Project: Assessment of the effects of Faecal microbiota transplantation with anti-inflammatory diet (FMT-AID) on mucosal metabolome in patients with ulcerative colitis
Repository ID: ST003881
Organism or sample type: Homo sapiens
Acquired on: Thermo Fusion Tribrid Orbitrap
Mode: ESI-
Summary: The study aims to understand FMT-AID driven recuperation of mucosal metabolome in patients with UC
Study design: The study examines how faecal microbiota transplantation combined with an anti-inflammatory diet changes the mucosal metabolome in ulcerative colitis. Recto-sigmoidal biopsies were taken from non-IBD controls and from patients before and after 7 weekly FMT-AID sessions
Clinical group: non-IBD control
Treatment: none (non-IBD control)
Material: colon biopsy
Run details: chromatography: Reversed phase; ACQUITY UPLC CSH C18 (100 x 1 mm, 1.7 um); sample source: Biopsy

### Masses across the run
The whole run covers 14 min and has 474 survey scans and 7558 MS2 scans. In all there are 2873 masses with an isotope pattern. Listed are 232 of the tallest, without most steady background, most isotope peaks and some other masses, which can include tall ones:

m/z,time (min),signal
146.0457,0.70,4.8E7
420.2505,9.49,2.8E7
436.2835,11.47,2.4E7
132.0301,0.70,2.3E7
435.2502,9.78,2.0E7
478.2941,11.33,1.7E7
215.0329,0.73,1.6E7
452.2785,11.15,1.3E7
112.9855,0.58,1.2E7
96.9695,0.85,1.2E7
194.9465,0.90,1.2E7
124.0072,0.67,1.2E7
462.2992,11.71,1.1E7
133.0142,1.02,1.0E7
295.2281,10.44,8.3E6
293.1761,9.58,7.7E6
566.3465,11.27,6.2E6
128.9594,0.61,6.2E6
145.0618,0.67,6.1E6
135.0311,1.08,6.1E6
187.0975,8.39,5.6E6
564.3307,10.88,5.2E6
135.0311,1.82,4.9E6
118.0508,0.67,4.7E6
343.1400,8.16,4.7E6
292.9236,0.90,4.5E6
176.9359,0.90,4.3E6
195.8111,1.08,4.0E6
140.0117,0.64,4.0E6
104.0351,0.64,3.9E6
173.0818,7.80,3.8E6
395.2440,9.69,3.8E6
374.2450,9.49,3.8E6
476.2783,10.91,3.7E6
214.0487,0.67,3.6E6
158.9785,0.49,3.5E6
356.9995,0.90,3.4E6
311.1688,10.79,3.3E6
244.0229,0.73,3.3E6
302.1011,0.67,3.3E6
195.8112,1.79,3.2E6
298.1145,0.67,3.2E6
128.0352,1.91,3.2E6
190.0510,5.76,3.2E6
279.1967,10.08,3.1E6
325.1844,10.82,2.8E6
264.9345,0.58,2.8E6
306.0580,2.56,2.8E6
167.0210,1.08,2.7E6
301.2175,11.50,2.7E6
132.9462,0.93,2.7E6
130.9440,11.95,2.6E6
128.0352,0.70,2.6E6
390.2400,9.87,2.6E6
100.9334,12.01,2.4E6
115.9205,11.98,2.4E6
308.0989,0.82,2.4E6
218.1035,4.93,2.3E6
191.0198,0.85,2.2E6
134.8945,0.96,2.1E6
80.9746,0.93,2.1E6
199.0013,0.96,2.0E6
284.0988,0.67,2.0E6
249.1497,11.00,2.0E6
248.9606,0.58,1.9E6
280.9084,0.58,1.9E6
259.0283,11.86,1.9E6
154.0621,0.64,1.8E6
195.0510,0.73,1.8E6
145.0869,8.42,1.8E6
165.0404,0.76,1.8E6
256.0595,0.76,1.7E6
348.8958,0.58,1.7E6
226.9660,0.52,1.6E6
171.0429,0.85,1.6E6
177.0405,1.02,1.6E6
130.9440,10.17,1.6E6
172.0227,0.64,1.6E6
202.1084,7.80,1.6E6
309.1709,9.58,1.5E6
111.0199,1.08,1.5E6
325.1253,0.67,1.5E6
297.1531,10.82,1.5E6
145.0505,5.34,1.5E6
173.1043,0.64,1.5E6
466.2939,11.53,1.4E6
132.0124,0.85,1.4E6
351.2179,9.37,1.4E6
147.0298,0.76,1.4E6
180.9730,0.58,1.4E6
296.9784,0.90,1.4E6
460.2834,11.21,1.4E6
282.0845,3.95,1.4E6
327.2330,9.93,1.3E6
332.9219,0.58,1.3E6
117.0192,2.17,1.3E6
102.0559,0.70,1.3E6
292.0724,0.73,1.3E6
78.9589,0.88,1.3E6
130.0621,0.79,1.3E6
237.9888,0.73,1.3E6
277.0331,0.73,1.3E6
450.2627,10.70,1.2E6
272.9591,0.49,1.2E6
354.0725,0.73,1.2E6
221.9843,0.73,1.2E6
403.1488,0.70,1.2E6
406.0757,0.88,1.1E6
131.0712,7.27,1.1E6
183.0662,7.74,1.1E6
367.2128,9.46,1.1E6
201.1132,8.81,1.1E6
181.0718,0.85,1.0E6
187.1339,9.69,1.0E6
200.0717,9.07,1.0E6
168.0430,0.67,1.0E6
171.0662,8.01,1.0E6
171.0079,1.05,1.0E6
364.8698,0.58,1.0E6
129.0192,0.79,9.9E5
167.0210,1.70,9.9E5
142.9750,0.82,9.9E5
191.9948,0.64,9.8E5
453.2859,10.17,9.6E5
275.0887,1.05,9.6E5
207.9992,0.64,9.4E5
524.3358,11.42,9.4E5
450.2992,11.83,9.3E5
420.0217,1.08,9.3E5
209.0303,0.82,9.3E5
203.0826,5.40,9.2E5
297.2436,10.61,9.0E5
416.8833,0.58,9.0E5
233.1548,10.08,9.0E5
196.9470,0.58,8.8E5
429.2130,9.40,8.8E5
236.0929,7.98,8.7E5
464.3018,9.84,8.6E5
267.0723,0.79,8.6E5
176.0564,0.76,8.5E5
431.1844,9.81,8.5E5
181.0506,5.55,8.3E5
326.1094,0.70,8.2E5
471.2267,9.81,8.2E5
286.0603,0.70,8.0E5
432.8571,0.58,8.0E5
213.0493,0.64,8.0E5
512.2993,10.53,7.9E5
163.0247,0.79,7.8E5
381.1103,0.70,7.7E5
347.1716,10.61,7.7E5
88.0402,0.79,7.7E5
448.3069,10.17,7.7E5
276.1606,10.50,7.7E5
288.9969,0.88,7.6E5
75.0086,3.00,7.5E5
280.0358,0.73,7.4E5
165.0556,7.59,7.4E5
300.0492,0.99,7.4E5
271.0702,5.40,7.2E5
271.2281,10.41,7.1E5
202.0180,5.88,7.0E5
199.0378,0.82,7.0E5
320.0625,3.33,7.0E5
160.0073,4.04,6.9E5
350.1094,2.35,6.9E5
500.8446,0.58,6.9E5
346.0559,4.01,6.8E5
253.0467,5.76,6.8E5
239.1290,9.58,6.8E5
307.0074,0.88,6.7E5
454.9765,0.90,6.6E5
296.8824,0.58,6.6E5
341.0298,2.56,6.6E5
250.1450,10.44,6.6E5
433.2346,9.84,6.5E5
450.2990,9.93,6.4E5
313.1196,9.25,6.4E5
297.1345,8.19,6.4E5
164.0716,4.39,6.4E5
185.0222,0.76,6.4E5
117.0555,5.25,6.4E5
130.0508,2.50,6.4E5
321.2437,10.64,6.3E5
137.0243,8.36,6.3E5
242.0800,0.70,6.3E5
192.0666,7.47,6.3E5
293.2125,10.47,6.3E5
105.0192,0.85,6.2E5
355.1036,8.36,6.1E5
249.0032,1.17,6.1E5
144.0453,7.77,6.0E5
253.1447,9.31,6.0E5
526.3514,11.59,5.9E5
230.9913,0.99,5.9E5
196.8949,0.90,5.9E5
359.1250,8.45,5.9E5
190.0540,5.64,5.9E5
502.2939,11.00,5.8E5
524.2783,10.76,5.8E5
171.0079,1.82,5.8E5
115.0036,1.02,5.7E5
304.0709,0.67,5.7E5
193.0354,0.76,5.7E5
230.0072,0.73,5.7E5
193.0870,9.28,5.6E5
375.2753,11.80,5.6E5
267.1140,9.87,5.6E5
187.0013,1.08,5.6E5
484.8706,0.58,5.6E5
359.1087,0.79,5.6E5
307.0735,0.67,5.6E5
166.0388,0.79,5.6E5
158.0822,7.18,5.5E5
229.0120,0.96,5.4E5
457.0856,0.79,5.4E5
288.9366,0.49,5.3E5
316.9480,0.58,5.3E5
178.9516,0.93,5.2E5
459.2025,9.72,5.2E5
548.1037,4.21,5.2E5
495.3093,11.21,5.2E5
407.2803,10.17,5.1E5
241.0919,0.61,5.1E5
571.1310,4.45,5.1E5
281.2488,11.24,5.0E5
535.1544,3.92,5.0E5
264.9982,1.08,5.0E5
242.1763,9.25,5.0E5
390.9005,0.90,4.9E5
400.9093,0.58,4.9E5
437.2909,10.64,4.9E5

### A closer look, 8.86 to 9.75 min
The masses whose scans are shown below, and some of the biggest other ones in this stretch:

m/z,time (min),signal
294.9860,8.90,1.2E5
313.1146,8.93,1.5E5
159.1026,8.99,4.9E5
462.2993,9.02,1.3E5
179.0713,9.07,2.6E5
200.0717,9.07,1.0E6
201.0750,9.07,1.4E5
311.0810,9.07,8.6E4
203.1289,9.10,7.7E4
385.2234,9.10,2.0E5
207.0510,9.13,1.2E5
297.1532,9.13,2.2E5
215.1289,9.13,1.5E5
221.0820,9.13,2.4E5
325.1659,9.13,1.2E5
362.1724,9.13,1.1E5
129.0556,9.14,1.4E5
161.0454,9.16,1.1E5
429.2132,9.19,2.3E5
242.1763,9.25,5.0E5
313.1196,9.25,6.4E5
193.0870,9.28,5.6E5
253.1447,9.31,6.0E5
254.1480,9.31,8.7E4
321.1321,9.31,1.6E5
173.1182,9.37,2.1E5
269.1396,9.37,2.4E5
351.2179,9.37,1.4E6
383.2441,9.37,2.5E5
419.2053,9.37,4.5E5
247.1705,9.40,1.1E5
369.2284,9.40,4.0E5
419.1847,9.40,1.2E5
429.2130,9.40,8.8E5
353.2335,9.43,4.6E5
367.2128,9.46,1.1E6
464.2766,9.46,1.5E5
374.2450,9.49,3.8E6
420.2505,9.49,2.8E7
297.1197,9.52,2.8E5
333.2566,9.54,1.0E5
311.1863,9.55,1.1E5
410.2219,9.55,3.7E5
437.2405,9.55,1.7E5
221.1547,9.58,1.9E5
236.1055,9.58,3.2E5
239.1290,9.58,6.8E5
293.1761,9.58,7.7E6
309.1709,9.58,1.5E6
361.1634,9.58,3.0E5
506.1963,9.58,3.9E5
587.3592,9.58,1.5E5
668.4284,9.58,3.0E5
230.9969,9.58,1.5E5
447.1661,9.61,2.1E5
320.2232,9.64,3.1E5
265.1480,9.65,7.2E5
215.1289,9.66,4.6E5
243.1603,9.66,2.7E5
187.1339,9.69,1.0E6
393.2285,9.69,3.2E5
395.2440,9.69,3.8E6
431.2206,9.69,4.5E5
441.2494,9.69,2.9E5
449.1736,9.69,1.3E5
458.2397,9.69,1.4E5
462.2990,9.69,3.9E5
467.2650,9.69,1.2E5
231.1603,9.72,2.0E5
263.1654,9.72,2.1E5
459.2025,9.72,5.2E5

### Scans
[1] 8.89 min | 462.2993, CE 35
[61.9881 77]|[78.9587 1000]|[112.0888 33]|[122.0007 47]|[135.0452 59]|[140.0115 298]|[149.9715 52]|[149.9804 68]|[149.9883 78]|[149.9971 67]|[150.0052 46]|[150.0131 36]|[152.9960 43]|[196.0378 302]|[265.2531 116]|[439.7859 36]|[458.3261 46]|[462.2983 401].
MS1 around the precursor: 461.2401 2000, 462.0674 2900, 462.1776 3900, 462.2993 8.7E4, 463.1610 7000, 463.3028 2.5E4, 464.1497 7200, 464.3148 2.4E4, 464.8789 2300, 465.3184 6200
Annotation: Composition C23H45NO6P-; not identified further. (p = 1.00). Class: Glycerophospholipids.
Peak formulas, by exact mass:
- 78.9587 O3P-
- 122.0007 C2H5NO3P-
- 135.0452 C8H7O2-
- 140.0115 C2H7NO4P-
- 152.9960 C3H6O5P-
- 196.0378 C5H11NO5P-
- 265.2531 C18H33O-
- 462.2983 C23H45NO6P- precursor

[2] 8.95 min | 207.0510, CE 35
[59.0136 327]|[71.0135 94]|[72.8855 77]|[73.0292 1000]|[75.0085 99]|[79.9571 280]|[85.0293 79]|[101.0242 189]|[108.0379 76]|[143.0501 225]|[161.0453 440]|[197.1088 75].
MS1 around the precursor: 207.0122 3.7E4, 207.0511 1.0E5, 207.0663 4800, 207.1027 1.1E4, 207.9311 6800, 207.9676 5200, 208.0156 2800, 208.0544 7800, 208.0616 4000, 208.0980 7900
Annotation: Composition C7H11O7-; not identified further. (p = 1.00).
Peak formulas, by exact mass:
- 59.0136 C2H3O2-
- 71.0135 C3H3O2-
- 73.0292 C3H5O2-
- 75.0085 C2H3O3-
- 85.0293 C4H5O2-
- 101.0242 C4H5O3-
- 161.0453 C6H9O5- (loss of CH2O2)

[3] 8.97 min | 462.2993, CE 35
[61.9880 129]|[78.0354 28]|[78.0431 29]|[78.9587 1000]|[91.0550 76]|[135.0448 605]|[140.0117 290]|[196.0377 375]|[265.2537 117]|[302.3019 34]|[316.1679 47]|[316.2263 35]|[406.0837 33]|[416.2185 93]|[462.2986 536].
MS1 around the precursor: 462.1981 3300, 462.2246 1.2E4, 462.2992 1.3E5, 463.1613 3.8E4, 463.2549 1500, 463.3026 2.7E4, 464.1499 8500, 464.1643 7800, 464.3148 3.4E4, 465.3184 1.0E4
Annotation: Composition C23H45NO6P-; not identified further. (p = 1.00). Class: Glycerophospholipids.
Peak formulas, by exact mass:
- 78.9587 O3P-
- 91.0550 C7H7-
- 135.0448 C8H7O2-
- 140.0117 C2H7NO4P-
- 196.0377 C5H11NO5P-
- 265.2537 C18H33O-
- 316.1679 C15H27NO4P-
- 462.2986 C23H45NO6P- precursor

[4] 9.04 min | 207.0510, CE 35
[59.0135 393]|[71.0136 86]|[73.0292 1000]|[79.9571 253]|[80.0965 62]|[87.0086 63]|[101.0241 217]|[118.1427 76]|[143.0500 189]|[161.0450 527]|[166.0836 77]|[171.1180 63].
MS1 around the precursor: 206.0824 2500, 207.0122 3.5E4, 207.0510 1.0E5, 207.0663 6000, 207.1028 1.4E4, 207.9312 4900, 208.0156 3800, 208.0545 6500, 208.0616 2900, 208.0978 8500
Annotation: Composition C7H11O7-; not identified further. (p = 1.00).
Peak formulas, by exact mass:
- 59.0135 C2H3O2-
- 71.0136 C3H3O2-
- 73.0292 C3H5O2-
- 87.0086 C3H3O3-
- 101.0241 C4H5O3-
- 161.0450 C6H9O5- (loss of CH2O2)

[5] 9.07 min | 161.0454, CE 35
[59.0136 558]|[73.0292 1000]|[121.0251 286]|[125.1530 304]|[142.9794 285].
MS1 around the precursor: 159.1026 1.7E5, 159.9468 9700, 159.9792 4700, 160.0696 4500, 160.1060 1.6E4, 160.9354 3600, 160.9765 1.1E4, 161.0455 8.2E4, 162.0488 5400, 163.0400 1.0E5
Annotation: Composition C6H9O5-; not identified further. (p = 0.99).
Peak formulas, by exact mass:
- 59.0136 C2H3O2-
- 73.0292 C3H5O2- (loss of C3H4O3)

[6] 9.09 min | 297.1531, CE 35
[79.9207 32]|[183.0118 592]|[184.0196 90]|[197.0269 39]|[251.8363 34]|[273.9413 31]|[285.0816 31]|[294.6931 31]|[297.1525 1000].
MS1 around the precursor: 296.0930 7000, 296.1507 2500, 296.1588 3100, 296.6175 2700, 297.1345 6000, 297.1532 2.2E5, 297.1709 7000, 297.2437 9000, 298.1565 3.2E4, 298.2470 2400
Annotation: C16H25O3S-; most likely C16H26O3S as [M-H]-. No structure assigned. (p = 0.98). Class: Benzene and substituted derivatives.
Peak formulas, by exact mass:
- 183.0118 C8H7O3S-
- 184.0196 C8H8O3S-•
- 197.0269 C9H9O3S-
- 297.1525 C16H25O3S- precursor
Possible structures for C16H26O3S [M-H]- (probability):
- 4-decan-3-ylbenzenesulfonic acid, CCCCCCCC(CC)c1ccc(S(=O)(=O)O)cc1, p=0.18
- 4-decan-2-ylbenzenesulfonic acid, CCCCCCCCC(C)c1ccc(S(=O)(=O)O)cc1, p=0.07
- 4-decylbenzenesulfonic acid, CCCCCCCCCCc1ccc(S(=O)(=O)O)cc1, p=0.05
- 4-decan-5-ylbenzenesulfonic acid, CCCCCC(CCCC)c1ccc(S(=O)(=O)O)cc1, p=0.04
- C10-LAS, CCCCCCC(CCC)c1ccc(S(=O)(=O)O)cc1, p=0.04
- not listed, p=0.62

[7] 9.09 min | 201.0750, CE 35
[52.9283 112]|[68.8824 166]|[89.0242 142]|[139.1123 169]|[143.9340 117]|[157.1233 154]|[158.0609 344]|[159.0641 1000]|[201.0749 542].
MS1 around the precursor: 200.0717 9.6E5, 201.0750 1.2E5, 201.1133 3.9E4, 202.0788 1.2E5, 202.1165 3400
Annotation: Mass differences fit C2H2O to 159.0641. Formula: undetermined. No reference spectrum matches.

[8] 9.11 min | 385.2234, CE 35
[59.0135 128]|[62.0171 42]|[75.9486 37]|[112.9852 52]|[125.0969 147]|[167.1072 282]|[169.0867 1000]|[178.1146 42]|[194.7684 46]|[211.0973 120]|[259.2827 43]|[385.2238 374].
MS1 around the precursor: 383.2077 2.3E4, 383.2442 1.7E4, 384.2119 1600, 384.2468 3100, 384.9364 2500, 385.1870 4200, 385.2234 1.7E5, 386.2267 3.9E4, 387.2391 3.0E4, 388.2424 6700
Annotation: C20H33O7-; most likely C20H34O7 as [M-H]-. No structure assigned. (p = 0.76). Class: Fatty Acyls.
Peak formulas, by exact mass:
- 59.0135 C2H3O2-
- 125.0969 C8H13O-
- 167.1072 C10H15O2-
- 169.0867 C9H13O3-
- 211.0973 C11H15O4-
- 385.2238 C20H33O7- precursor
Possible structures for C20H34O7 [M-H]- (probability):
- CCCCCC(O)C=CC(O)C(CC=CCCCC(=O)O)C(O)CC(=O)O, p=0.28
- not listed, p=0.72

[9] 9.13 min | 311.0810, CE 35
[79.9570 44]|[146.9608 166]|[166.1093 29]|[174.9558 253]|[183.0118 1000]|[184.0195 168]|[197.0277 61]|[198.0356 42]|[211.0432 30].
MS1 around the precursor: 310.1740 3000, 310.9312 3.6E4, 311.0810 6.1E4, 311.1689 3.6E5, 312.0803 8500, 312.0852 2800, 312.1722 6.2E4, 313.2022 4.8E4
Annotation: Formula candidates: C11H19O8S- 0.20. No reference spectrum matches. The spectrum may be mixed.

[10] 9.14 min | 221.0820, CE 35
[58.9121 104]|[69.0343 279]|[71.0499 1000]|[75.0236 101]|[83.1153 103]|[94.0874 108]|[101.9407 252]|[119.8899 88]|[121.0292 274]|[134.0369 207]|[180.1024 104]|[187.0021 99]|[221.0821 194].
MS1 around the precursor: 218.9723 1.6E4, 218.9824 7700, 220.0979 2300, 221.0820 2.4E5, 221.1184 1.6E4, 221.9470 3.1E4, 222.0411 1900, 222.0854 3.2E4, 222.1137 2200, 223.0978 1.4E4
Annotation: [M-H]- of C12H14O4; best candidate, uncertain: Monobutyl phthalate, CCCCOC(=O)c1ccccc1C(=O)O. (p = 0.66). Class: Benzene and substituted derivatives.
Peak formulas, by exact mass:
- 69.0343 C4H5O-
- 71.0499 C4H7O-
- 121.0292 C7H5O2-
- 134.0369 C8H6O2-•
- 221.0821 C12H13O4- precursor
Possible structures for C12H14O4 [M-H]- (probability):
- Monobutyl phthalate, CCCCOC(=O)c1ccccc1C(=O)O, p=0.66
- 7-butoxy-3-hydroxy-3H-2-benzofuran-1-one, CCCCOc1cccc2c1C(=O)OC2O, p=0.08
- Diethyl phthalate, CCOC(=O)c1ccccc1C(=O)OCC, p=0.04
- not listed, p=0.22

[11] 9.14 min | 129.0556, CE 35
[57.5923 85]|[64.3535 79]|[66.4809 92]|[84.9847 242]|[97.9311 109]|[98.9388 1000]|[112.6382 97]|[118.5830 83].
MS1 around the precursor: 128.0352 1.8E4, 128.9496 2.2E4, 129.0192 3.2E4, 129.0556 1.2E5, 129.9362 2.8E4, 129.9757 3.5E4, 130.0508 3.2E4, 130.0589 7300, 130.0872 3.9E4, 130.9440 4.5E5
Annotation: Ion formula probably C6H9O3-. A better scan would help confirm this. Some main peaks are unassigned, so the spectrum may be mixed.

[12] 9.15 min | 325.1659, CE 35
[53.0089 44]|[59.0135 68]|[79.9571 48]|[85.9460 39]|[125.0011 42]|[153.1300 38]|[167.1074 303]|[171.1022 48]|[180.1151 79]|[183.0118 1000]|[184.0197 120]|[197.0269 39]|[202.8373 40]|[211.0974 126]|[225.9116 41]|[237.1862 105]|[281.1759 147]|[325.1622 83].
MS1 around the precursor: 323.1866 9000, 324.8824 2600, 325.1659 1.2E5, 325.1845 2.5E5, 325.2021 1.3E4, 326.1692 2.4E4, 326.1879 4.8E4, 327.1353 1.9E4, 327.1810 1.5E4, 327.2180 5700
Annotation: Ion formula probably C17H25O6-. The spectrum may be mixed.

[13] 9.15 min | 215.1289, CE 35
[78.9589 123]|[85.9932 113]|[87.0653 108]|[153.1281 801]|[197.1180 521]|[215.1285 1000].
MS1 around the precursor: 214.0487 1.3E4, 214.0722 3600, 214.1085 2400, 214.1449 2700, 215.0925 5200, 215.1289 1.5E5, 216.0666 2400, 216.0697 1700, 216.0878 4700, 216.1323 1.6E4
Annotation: C11H19O4-; most likely C11H20O4 as [M-H]-. No structure assigned. (p = 0.99). Class: Fatty Acyls.
Peak formulas, by exact mass:
- 153.1281 C10H17O- (loss of CH2O3)
- 197.1180 C11H17O3- (loss of H2O)
- 215.1285 C11H19O4- precursor

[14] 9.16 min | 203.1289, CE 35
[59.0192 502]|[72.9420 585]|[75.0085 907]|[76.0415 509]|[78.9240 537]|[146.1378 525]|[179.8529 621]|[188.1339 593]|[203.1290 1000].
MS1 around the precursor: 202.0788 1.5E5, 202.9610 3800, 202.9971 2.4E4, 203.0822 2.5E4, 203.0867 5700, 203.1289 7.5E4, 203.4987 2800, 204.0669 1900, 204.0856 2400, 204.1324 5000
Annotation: Ion formula probably C10H19O4-. Some main peaks are unassigned, so the spectrum may be mixed.

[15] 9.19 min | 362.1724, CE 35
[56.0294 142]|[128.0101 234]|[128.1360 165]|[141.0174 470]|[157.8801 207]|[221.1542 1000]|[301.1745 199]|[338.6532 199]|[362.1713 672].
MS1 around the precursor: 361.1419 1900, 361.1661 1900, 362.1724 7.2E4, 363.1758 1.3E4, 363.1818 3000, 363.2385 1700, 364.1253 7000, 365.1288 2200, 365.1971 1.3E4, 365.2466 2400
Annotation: Formula candidates: C18H24N3O5- 0.59. If right, neutral C18H25N3O5, [M-H]-. If C18H24N3O5-: fragments: 221.1542 C14H21O2-, 128.0101 C3H2N3O3-. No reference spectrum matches.

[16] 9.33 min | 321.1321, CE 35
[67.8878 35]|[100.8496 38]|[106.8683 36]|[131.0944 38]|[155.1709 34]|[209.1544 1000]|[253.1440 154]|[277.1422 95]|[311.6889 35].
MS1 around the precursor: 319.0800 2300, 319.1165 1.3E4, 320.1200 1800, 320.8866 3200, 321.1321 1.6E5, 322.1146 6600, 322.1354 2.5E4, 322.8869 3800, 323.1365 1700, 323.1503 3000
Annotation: C15H22NaO6-; most likely C14H22O4 as [M-H+HCOONa]-. No structure assigned. Another ion of the same compound would help confirm this. (p = 0.92).
Peak formulas, by exact mass:
- 209.1544 C13H21O2-
- 253.1440 C14H21O4- (loss of CHNaO2)
- 277.1422 C14H22NaO4- (loss of CO2)

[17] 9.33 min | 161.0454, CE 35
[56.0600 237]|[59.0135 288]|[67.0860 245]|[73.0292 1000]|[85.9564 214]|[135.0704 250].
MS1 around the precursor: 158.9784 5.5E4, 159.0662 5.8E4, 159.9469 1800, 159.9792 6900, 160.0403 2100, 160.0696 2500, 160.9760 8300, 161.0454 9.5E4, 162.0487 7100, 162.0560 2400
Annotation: Composition C6H9O5-; not identified further. (p = 0.95).
Peak formulas, by exact mass:
- 59.0135 C2H3O2-
- 73.0292 C3H5O2- (loss of C3H4O3)

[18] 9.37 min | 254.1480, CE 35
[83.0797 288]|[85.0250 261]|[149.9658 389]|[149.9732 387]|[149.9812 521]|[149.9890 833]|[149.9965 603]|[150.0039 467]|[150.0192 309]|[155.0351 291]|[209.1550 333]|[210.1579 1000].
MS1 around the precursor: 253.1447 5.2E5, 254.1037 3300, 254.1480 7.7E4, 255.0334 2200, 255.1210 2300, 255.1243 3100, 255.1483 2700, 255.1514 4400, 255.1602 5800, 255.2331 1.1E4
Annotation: Ion formula probably C14H21O4-. What was isolated is the M+1 isotope of that ion.

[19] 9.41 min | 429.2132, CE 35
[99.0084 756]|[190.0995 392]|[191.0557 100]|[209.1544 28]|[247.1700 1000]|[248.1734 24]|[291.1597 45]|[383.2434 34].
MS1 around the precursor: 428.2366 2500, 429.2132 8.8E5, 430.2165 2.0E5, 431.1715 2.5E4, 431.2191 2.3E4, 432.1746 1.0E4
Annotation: Ion formula probably C21H33O9-. (p = 0.83).
Peak formulas, by exact mass:
- 99.0084 C4H3O3-
- 190.0995 C12H14O2-•
- 191.0557 C7H11O6-
- 247.1700 C16H23O2-
- 291.1597 C17H23O4-

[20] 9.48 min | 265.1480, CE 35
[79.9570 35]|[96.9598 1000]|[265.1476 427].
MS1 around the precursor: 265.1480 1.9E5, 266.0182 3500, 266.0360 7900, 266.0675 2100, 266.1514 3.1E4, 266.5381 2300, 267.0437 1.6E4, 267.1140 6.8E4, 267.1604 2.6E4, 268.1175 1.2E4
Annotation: C12H25O4S-; most likely C12H26O4S as [M-H]-. No structure assigned. (p = 0.92). Class: Organic sulfuric acids and derivatives.
Peak formulas, by exact mass:
- 96.9598 HO4S-
- 265.1476 C12H25O4S- precursor

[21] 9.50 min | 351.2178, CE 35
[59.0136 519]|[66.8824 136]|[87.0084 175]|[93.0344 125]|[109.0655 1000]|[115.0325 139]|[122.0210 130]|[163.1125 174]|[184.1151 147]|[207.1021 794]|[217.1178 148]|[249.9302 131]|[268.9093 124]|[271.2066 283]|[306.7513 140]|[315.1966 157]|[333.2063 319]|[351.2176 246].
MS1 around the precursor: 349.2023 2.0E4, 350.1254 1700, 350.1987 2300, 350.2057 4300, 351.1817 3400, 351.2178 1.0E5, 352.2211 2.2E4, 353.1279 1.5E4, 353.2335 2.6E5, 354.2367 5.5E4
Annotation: Composition C20H31O5-; not identified further. (p = 0.99).
Peak formulas, by exact mass:
- 59.0136 C2H3O2-
- 87.0084 C3H3O3-
- 93.0344 C6H5O-
- 109.0655 C7H9O-
- 163.1125 C11H15O-
- 207.1021 C12H15O3-
- 271.2066 C19H27O- (loss of CH4O4)
- 315.1966 C20H27O3- (loss of 2 H2O)
- 333.2063 C20H29O4- (loss of H2O)
- 351.2176 C20H31O5- precursor
Possible structures for C20H32O5 [M-H]- (probability):
- 13,14-dihydro-15-keto Prostaglandin D2, CCCCCC(=O)CCC1C(=O)CC(O)C1CC=CCCCC(=O)O, p=0.09
- CCCC=CC(O)CCC1C(O)CC(=O)C1CC=CCCCC(=O)O, p=0.04
- not listed, p=0.87

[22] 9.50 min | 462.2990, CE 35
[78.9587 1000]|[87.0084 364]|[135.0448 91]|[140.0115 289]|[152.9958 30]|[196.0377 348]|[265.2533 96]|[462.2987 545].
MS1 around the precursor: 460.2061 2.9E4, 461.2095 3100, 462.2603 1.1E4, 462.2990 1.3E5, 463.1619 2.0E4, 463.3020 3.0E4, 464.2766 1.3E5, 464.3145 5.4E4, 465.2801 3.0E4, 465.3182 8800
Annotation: Composition C23H45NO6P-; not identified further. (p = 1.00). Class: Glycerophospholipids.
Peak formulas, by exact mass:
- 78.9587 O3P-
- 87.0084 C3H3O3-
- 135.0448 C8H7O2-
- 140.0115 C2H7NO4P-
- 196.0377 C5H11NO5P-
- 265.2533 C18H33O-
- 462.2987 C23H45NO6P- precursor

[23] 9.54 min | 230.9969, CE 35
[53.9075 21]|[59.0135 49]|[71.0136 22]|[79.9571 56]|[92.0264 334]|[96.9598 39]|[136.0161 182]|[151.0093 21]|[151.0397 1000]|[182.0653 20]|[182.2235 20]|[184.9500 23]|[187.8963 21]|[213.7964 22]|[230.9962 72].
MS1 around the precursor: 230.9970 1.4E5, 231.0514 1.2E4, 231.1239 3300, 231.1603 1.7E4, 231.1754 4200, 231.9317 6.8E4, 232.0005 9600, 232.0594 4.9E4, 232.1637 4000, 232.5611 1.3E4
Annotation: C8H7O6S-; most likely C8H8O6S as [M-H]-. No structure assigned. (p = 0.98).
Peak formulas, by exact mass:
- 59.0135 C2H3O2-
- 92.0264 C6H4O-•
- 136.0161 C7H4O3-•
- 151.0397 C8H7O3- (loss of SO3)
- 230.9962 C8H7O6S- precursor
Possible structures for C8H8O6S [M-H]- (probability):
- methyl-4-hydroxybenzoate O-sulfate, COC(=O)c1ccc(OS(=O)(=O)O)cc1, p=0.49
- Vanillin-4-sulfate, COc1cc(C=O)ccc1OS(=O)(=O)O, p=0.04
- COC(=O)c1cccc(OS(=O)(=O)O)c1 (in silico), p=0.03
- not listed, p=0.44

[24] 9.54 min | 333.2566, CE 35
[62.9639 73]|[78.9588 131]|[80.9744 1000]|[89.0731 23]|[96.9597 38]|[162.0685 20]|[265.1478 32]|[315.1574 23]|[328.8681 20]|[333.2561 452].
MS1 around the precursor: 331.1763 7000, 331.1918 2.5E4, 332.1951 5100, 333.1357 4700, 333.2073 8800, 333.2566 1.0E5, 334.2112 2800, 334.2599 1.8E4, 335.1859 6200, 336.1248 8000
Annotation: C18H38O3P-; most likely C18H39O3P as [M-H]-. No structure assigned. (p = 0.94).
Peak formulas, by exact mass:
- 78.9588 O3P-
- 80.9744 H2O3P-
- 333.2561 C18H38O3P- precursor
Possible structures for C18H39O3P [M-H]- (probability):
- CCCCCCCCCCCCCCCCCCO[PH](=O)O, p=0.29
- octadecan-3-yl dihydrogen phosphite, CCCCCCCCCCCCCCCC(CC)OP(O)O, p=0.03
- CC(C)CCCCCCCCCCCCCCCOP(O)O (in silico), p=0.03
- not listed, p=0.65

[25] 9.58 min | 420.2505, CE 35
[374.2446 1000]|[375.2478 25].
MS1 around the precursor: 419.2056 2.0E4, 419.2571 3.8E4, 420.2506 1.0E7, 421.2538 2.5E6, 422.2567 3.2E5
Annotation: Composition C22H34N3O5-; not identified further. (p = 0.98). Class: Benzene and substituted derivatives.
Peak formulas, by exact mass:
- 374.2446 C21H32N3O3- (loss of CH2O2)

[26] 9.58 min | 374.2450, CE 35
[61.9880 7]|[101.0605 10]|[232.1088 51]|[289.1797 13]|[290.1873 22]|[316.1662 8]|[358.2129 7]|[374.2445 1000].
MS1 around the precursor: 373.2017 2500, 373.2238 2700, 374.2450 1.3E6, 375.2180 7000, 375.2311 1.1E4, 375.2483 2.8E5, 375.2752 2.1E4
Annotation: Comes out with scan 25, which has this ion among its fragments, so it may be a piece broken off in the ion source. Going by this scan only: Composition C21H32N3O3-; not identified further. (p = 0.90). Class: Benzene and substituted derivatives.
Peak formulas, by exact mass:
- 101.0605 C5H9O2-
- 232.1088 C12H14N3O2-
- 289.1797 C18H25O3- (loss of C3H7N3)
- 290.1873 C16H24N3O2- (loss of C5H8O)
- 316.1662 C17H22N3O3- (loss of C4H10)
- 358.2129 C20H28N3O3- (loss of CH4)
- 374.2445 C21H32N3O3- precursor

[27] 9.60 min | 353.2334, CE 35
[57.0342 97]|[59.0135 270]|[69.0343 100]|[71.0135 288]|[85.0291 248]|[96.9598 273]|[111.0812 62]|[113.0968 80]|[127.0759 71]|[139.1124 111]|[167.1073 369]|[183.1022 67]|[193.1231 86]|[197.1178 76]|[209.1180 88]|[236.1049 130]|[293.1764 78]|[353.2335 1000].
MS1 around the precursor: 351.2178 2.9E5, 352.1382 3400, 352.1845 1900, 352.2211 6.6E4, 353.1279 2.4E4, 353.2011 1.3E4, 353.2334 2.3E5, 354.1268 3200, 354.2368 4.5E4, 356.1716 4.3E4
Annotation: C20H33O5-; most likely C20H34O5 as [M-H]-. No structure assigned. (p = 0.98).
Peak formulas, by exact mass:
- 57.0342 C3H5O-
- 59.0135 C2H3O2-
- 69.0343 C4H5O-
- 71.0135 C3H3O2-
- 85.0291 C4H5O2-
- 111.0812 C7H11O-
- 113.0968 C7H13O-
- 127.0759 C7H11O2-
- 139.1124 C9H15O-
- 167.1073 C10H15O2-
- 183.1022 C10H15O3-
- 193.1231 C12H17O2-
- 197.1178 C11H17O3-
- 209.1180 C12H17O3-
- 236.1049 C13H16O4-•
- 353.2335 C20H33O5- precursor

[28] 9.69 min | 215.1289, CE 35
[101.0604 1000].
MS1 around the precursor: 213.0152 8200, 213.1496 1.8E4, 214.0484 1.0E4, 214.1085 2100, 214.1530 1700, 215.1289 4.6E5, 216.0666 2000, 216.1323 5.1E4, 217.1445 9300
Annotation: Composition C11H19O4-; not identified further. (p = 0.98).
Peak formulas, by exact mass:
- 101.0604 C5H9O2-

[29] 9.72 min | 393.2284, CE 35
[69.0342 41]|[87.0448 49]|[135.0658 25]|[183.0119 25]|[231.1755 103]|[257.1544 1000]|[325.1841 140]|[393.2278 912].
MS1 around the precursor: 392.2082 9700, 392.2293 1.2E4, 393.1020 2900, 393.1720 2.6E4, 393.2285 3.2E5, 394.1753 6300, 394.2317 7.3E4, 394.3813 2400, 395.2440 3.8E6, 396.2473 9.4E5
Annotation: C22H33O6-; most likely C22H34O6 as [M-H]-. No structure assigned. (p = 0.74).
Peak formulas, by exact mass:
- 69.0342 C4H5O-
- 87.0448 C4H7O2-
- 231.1755 C16H23O-
- 257.1544 C17H21O2-
- 393.2278 C22H33O6- precursor
Possible structures for C22H34O6 [M-H]- (probability):
- CC(C)(C)c1cc(C=CC(=O)OCC(CO)(CO)CO)cc(C(C)(C)C)c1O (in silico), p=0.20
- not listed, p=0.80

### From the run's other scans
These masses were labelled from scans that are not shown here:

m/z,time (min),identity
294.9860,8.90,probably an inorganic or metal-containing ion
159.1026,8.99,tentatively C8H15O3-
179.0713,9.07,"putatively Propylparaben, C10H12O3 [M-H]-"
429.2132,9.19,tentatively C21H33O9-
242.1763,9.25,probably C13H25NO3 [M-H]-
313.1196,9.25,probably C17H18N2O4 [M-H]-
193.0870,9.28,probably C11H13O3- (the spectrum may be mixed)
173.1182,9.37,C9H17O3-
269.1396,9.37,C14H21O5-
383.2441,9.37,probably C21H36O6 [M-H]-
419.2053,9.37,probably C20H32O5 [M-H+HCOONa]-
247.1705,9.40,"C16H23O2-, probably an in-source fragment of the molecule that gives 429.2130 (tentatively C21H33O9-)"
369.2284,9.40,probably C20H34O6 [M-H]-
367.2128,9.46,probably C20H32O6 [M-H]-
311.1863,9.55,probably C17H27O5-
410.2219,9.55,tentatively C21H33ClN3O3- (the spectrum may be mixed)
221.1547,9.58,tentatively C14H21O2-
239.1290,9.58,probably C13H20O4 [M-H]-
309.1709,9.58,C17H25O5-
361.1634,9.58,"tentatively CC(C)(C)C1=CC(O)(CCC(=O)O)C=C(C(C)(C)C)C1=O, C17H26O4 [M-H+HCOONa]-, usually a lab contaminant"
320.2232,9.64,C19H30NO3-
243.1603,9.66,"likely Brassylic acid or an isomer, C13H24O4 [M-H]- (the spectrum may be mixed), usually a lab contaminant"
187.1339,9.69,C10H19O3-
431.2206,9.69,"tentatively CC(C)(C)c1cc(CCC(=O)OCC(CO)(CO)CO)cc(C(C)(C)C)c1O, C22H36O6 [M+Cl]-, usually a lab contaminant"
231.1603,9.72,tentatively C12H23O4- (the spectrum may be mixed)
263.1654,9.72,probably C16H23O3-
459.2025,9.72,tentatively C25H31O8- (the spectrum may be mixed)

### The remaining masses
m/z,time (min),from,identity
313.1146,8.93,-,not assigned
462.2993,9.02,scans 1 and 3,C23H45NO6P-
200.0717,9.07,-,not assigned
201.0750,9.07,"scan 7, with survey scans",probably an isotope peak of 200.0717
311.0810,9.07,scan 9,not assigned
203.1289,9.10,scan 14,tentatively C10H19O4- (the spectrum may be mixed)
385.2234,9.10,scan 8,probably C20H34O7 [M-H]-
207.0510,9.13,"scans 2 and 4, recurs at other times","C7H11O7- (perhaps background, or a peak's tail)"
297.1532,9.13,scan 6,probably C16H26O3S [M-H]-
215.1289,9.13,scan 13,probably C11H20O4 [M-H]-
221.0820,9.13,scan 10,"tentatively Monobutyl phthalate, C12H14O4 [M-H]-, usually a lab contaminant"
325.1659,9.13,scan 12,tentatively C17H25O6- (the spectrum may be mixed)
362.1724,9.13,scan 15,not assigned
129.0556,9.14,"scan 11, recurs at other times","tentatively C6H9O3- (the spectrum may be mixed) (perhaps background, or a peak's tail)"
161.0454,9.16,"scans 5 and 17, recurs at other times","C6H9O5- (perhaps background, or a peak's tail)"
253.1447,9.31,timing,probably [M-H]- of the molecule that gives 321.1321 (C14H22O4)
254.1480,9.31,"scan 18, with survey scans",probably an isotope peak of 253.1447
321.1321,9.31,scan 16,probably C14H22O4 [M-H+HCOONa]-
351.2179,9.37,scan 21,C20H31O5-
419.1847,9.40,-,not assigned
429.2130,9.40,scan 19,tentatively C21H33O9-
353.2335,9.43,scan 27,probably C20H34O5 [M-H]-
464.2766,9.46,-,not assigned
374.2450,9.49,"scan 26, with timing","C21H32N3O3-, probably an in-source fragment of the molecule that gives 420.2505 (C22H34N3O5-)"
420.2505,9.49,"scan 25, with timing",probably [M+HCOO]- of the molecule that gives 410.2219 (tentatively C21H33N3O3)
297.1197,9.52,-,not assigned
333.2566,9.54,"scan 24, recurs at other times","probably C18H39O3P [M-H]- (perhaps background, or a peak's tail)"
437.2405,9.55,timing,probably [M+NO3]- of the molecule that gives 410.2219 (tentatively C21H33N3O3)
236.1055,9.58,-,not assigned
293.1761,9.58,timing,"probably [M-H]- of the molecule that gives 361.1634 (tentatively CC(C)(C)C1=CC(O)(CCC(=O)O)C=C(C(C)(C)C)C1=O), usually a lab contaminant"
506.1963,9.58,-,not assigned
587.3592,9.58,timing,"probably [2M-H]- of the molecule that gives 361.1634 (tentatively CC(C)(C)C1=CC(O)(CCC(=O)O)C=C(C(C)(C)C)C1=O), usually a lab contaminant"
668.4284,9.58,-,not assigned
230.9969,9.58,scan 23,probably C8H8O6S [M-H]-
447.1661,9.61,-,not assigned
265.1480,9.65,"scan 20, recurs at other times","probably C12H26O4S [M-H]- (perhaps background, or a peak's tail)"
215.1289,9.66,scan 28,C11H19O4-
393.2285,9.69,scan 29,probably C22H34O6 [M-H]-
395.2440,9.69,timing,"probably [M-H]- of the molecule that gives 431.2206 (C22H36O6), usually a lab contaminant"
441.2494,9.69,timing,"probably [M+HCOO]- of the molecule that gives 431.2206 (C22H36O6), usually a lab contaminant"
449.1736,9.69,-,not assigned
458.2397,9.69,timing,"probably [M+NO3]- of the molecule that gives 431.2206 (C22H36O6), usually a lab contaminant"
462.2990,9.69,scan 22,C23H45NO6P-
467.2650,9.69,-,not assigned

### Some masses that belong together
- At 9.31 min, 2 masses probably come from one molecule, C14H22O4: 321.1321 [M-H+HCOONa]- and 253.1447 [M-H]-.
- At 9.55 min, 3 masses probably come from one molecule, C21H33N3O3: 410.2219 [M+Cl]-, 420.2505 [M+HCOO]- and 437.2405 [M+NO3]-.
- At 9.58 min, 3 masses probably come from one molecule, tentatively CC(C)(C)C1=CC(O)(CCC(=O)O)C=C(C(C)(C)C)C1=O (C17H26O4), usually a lab contaminant: 361.1634 [M-H+HCOONa]-, 293.1761 [M-H]- and 587.3592 [2M-H]-.
- At 9.69 min, 4 masses probably come from one molecule, tentatively CC(C)(C)c1cc(CCC(=O)OCC(CO)(CO)CO)cc(C(C)(C)C)c1O (C22H36O6), usually a lab contaminant: 431.2206 [M+Cl]-, 395.2440 [M-H]-, 441.2494 [M+HCOO]- and 458.2397 [M+NO3]-.